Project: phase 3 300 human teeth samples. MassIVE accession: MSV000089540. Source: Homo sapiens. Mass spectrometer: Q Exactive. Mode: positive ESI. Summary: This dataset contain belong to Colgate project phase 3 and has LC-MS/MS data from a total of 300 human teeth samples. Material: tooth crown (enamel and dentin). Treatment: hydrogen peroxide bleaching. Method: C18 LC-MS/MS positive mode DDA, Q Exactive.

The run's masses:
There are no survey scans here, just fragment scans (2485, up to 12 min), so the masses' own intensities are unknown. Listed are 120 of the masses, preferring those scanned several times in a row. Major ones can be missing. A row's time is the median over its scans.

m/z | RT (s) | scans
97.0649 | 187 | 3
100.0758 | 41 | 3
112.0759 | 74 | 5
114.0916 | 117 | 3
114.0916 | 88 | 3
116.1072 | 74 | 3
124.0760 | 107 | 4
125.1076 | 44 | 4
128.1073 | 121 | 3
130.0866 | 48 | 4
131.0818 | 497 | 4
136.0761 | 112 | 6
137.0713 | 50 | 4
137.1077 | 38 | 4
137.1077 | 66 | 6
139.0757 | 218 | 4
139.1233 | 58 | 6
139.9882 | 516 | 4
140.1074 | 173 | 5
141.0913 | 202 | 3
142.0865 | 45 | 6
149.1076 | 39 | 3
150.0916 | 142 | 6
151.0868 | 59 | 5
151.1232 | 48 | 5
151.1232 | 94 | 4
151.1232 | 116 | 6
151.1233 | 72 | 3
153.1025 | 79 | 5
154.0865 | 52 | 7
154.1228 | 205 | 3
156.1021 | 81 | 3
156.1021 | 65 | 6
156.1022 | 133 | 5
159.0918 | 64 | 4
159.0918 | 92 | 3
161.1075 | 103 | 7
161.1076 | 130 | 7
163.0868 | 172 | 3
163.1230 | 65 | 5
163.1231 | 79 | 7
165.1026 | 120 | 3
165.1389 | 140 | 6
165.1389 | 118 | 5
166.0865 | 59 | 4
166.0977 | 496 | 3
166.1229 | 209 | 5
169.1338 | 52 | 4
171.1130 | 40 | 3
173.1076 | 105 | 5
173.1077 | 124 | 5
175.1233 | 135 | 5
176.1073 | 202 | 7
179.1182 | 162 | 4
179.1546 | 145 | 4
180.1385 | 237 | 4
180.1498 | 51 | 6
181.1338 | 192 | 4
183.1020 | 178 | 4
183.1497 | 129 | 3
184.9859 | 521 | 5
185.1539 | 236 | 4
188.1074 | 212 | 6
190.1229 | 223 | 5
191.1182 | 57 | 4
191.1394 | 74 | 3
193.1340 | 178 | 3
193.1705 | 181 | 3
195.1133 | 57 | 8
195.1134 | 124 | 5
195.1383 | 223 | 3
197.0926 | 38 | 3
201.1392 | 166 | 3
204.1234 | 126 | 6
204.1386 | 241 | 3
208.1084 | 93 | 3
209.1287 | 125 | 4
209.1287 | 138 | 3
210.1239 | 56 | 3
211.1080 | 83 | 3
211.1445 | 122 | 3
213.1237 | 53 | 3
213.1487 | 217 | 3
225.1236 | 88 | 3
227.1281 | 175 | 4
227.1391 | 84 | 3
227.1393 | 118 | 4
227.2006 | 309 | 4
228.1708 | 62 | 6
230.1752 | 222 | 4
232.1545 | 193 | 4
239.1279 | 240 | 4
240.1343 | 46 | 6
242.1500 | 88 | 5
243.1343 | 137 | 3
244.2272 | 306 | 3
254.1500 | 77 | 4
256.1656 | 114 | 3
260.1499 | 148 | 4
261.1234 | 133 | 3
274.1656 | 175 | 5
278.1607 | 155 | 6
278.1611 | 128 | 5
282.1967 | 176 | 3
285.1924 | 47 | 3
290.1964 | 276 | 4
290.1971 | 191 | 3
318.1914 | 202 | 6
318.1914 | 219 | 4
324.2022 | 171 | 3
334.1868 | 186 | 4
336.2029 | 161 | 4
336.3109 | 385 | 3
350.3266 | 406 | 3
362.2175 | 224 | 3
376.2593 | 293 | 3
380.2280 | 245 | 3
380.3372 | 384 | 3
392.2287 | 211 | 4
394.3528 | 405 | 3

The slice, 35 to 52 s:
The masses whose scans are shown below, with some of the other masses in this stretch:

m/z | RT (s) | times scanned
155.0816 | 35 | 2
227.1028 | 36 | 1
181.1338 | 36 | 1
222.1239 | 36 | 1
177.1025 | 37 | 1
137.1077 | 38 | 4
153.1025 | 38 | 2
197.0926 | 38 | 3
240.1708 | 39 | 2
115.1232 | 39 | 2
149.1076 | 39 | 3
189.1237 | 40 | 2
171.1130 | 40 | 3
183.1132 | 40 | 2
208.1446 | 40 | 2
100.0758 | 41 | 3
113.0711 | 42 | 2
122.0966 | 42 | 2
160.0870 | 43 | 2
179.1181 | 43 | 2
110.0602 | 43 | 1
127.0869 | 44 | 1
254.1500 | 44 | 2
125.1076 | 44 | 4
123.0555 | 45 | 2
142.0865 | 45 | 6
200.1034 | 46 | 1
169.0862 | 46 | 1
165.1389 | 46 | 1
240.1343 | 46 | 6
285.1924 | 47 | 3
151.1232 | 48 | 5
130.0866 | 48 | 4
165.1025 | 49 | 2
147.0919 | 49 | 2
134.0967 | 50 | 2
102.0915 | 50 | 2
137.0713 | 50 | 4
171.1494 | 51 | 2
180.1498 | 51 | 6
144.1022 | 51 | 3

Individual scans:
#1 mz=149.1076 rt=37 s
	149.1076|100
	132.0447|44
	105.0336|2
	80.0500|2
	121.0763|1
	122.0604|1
Ion formula probably C9H13N2+.

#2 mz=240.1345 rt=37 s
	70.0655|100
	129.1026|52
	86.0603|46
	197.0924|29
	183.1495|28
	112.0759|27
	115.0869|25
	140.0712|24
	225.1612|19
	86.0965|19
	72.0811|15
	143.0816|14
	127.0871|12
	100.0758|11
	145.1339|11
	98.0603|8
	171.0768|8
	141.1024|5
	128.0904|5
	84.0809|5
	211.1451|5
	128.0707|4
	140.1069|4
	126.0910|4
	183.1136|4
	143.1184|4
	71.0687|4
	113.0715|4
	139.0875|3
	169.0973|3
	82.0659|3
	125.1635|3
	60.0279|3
C11H18N3O3+; most likely C11H17N3O3 as [M+H]+. No structure assigned. Class: Carboxylic acids and derivatives. This scan alone may not settle the call.

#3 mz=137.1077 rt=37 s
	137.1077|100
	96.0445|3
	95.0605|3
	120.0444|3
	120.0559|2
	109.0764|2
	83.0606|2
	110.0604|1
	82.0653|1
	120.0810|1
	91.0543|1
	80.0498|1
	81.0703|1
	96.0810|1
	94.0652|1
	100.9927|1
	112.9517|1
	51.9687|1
Losses from the precursor: NH3 to 120.0810, C2H4 to 109.0764, C3H6 to 95.0605. Ion formula probably C8H13N2+.

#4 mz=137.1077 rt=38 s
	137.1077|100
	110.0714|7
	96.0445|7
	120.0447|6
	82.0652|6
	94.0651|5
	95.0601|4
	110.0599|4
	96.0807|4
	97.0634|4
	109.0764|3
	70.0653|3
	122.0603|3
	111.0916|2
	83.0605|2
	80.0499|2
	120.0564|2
Losses from the precursor: C2H4 to 109.0764, C3H6 to 95.0601. Ion formula probably C8H13N2+.

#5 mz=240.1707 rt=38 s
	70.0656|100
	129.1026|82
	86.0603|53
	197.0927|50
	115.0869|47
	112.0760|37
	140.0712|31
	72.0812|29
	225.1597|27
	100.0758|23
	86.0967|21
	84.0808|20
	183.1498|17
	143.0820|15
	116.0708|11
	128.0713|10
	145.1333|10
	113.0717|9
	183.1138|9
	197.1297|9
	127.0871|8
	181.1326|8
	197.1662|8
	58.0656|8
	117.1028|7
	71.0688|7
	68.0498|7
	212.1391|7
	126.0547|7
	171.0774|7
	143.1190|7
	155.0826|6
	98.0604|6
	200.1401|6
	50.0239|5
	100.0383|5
Ion formula probably C12H22N3O2+.

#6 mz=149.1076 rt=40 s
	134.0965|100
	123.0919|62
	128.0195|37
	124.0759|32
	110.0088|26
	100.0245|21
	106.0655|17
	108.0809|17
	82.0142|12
The ion is C9H13N2+.

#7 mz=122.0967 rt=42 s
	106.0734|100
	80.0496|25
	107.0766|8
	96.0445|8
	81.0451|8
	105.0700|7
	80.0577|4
Losses from the precursor: C3H6 to 80.0496. C8H12N+; most likely C8H11N as [M+H]+. No structure assigned. Much of the strong signal is not assigned to this ion.

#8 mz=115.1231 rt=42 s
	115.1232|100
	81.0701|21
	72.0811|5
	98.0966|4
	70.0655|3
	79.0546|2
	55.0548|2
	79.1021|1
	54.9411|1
Losses from the precursor: NH3 to 98.0966, C2H7N to 70.0655. C6H15N2+; most likely C6H14N2 as [M+H]+. No structure assigned.

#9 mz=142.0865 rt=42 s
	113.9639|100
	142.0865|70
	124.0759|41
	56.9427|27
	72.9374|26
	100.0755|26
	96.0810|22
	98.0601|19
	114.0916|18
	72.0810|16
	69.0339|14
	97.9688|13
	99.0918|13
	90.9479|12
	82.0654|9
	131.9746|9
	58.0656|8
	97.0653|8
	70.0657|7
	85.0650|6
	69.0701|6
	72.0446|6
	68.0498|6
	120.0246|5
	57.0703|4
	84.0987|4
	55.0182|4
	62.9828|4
Losses from the precursor: H2O to 124.0759, CO to 114.0916, C2H2O to 100.0755, CH2O2 to 96.0810. C7H12NO2+; most likely C7H11NO2 as [M+H]+. No structure assigned.

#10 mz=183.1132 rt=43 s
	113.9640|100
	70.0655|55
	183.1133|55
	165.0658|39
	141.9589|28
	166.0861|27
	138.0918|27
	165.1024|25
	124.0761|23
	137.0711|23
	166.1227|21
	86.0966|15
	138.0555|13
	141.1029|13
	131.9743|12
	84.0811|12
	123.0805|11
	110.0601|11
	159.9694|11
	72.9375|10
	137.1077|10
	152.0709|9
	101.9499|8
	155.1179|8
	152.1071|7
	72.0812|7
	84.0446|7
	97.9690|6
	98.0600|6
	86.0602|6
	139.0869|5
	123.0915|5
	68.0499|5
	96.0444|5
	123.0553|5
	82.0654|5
Losses from the precursor: NH3 to 166.0861, H2O to 165.1024, CH3NO to 138.0918, C2H6O to 137.0711. Ion formula probably C9H15N2O2+. This scan alone may not settle the call.

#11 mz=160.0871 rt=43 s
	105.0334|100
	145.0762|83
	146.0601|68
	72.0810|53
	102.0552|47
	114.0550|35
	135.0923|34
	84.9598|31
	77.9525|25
The ion is C9H10N3+. This scan alone may not settle the call. Much of the strong signal is not assigned to this ion.

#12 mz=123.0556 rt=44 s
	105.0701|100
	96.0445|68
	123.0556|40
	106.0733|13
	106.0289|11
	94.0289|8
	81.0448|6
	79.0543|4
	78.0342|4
Losses from the precursor: NH3 to 106.0289, HCN to 96.0445. C6H7N2O+; most likely C6H6N2O as [M+H]+. No structure assigned.

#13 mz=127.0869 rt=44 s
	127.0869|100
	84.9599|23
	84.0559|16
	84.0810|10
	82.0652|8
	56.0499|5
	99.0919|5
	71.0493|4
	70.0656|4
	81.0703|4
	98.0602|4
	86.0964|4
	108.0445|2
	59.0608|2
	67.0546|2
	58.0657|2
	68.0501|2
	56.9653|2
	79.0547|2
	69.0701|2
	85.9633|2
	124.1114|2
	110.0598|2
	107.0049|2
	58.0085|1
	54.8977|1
Losses from the precursor: CO to 99.0919, HNCO to 84.0810, CH3NO to 82.0652. The ion is C6H11N2O+. May be an in-source fragment.

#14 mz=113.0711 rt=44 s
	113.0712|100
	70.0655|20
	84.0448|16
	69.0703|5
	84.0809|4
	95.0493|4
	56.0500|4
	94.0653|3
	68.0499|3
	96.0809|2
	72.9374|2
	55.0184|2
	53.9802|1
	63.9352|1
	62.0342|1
Losses from the precursor: HNCO to 70.0655, CH3NO to 68.0499. C5H9N2O+; most likely C5H8N2O as [M+H]+. No structure assigned.
Candidates for C5H8N2O [M+H]+, with the chance of each: 4-methyl-5,6-dihydro-1H-pyrimidin-2-one, CC1=NC(=O)NCC1 (23%); other (77%)

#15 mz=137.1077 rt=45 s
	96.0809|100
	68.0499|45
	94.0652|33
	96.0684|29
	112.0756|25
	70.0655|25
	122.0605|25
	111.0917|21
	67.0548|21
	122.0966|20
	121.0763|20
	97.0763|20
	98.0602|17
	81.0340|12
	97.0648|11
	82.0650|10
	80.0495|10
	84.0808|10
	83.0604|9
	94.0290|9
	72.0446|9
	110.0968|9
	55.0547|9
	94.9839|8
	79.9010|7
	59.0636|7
Ion formula probably C8H13N2+.

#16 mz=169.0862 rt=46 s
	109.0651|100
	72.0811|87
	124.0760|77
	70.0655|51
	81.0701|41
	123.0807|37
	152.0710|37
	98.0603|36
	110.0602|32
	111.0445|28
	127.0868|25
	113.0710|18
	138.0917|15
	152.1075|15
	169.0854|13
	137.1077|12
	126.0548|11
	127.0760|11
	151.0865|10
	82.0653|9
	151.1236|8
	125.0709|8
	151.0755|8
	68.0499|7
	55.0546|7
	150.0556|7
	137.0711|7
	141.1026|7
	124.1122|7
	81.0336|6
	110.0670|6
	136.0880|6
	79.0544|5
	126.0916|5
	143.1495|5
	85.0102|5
Losses from the precursor: C2H2O to 127.0760, CH2O2 to 123.0807, C2H4O2 to 109.0651. By mass alone: 124.0760 C7H10NO+, 123.0807 C8H11O+, 109.0651 C7H9O+, 98.0603 C5H8NO+, 81.0701 C6H9+. No confident formula. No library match.

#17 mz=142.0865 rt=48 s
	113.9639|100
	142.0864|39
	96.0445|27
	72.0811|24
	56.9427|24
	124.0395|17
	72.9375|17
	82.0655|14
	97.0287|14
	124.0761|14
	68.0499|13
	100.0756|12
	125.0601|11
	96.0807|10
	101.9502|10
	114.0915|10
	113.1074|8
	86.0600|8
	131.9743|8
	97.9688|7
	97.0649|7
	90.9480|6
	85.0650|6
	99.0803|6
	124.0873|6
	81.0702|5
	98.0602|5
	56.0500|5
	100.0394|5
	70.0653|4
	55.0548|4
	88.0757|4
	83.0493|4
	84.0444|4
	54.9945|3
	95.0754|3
Losses from the precursor: H2O to 124.0761, C2H7N to 97.0287, C2H6O to 96.0445, C2H4O2 to 82.0655. C7H12NO2+; most likely C7H11NO2 as [M+H]+. No structure assigned.

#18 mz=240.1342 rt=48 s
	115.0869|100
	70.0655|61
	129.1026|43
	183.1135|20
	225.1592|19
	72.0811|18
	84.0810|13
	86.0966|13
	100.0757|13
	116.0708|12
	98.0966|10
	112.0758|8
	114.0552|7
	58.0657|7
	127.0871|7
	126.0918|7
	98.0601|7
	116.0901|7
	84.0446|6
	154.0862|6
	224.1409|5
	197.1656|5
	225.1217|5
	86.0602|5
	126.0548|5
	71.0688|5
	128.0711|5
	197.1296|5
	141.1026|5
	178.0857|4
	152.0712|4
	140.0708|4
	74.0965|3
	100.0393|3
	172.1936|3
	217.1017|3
C11H18N3O3+; most likely C11H17N3O3 as [M+H]+. No structure assigned. This scan alone may not settle the call.
Candidates for C11H17N3O3 [M+H]+, with the chance of each: O=C1CCC(C(=O)NCC(=O)N2CCCC2)N1 (19%); other (81%)

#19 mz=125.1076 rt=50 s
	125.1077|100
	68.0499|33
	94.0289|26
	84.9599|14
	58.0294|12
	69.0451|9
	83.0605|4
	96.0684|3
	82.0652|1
Losses from the precursor: C3H6 to 83.0605, C4H8 to 69.0451. Ion formula probably C7H13N2+. This scan alone may not settle the call.

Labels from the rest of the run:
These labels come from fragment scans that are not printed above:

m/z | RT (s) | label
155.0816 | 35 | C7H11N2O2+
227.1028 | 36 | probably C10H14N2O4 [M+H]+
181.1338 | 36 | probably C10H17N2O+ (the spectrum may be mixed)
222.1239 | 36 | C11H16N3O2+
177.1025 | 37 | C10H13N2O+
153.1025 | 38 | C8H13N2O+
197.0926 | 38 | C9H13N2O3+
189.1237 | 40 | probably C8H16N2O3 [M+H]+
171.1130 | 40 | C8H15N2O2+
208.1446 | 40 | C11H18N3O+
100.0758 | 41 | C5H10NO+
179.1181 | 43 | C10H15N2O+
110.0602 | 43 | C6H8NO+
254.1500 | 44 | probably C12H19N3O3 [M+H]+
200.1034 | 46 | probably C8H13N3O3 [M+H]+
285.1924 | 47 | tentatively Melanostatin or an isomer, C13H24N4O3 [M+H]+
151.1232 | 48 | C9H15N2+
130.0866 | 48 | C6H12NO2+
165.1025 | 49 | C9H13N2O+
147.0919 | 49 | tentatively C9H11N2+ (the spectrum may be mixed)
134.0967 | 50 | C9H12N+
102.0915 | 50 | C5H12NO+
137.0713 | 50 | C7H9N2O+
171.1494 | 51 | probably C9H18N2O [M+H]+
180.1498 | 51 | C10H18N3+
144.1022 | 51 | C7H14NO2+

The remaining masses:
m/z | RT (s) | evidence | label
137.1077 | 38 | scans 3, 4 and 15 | tentatively C8H13N2+
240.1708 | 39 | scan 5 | tentatively C12H22N3O2+
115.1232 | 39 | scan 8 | probably C6H14N2 [M+H]+
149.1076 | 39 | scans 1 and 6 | tentatively C9H13N2+
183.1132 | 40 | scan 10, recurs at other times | tentatively C9H15N2O2+ (perhaps background, or a peak's tail)
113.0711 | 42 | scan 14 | probably C5H8N2O [M+H]+
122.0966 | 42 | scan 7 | probably C8H11N [M+H]+ (the spectrum may be mixed)
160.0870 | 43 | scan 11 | probably C9H10N3+ (the spectrum may be mixed)
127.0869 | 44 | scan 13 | probably C6H11N2O+
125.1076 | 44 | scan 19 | tentatively C7H13N2+
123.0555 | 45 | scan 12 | probably C6H6N2O [M+H]+
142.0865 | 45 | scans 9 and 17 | probably C7H11NO2 [M+H]+
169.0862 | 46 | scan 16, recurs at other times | unlabelled (perhaps background, or a peak's tail)
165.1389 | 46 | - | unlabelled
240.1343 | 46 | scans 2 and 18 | probably C11H17N3O3 [M+H]+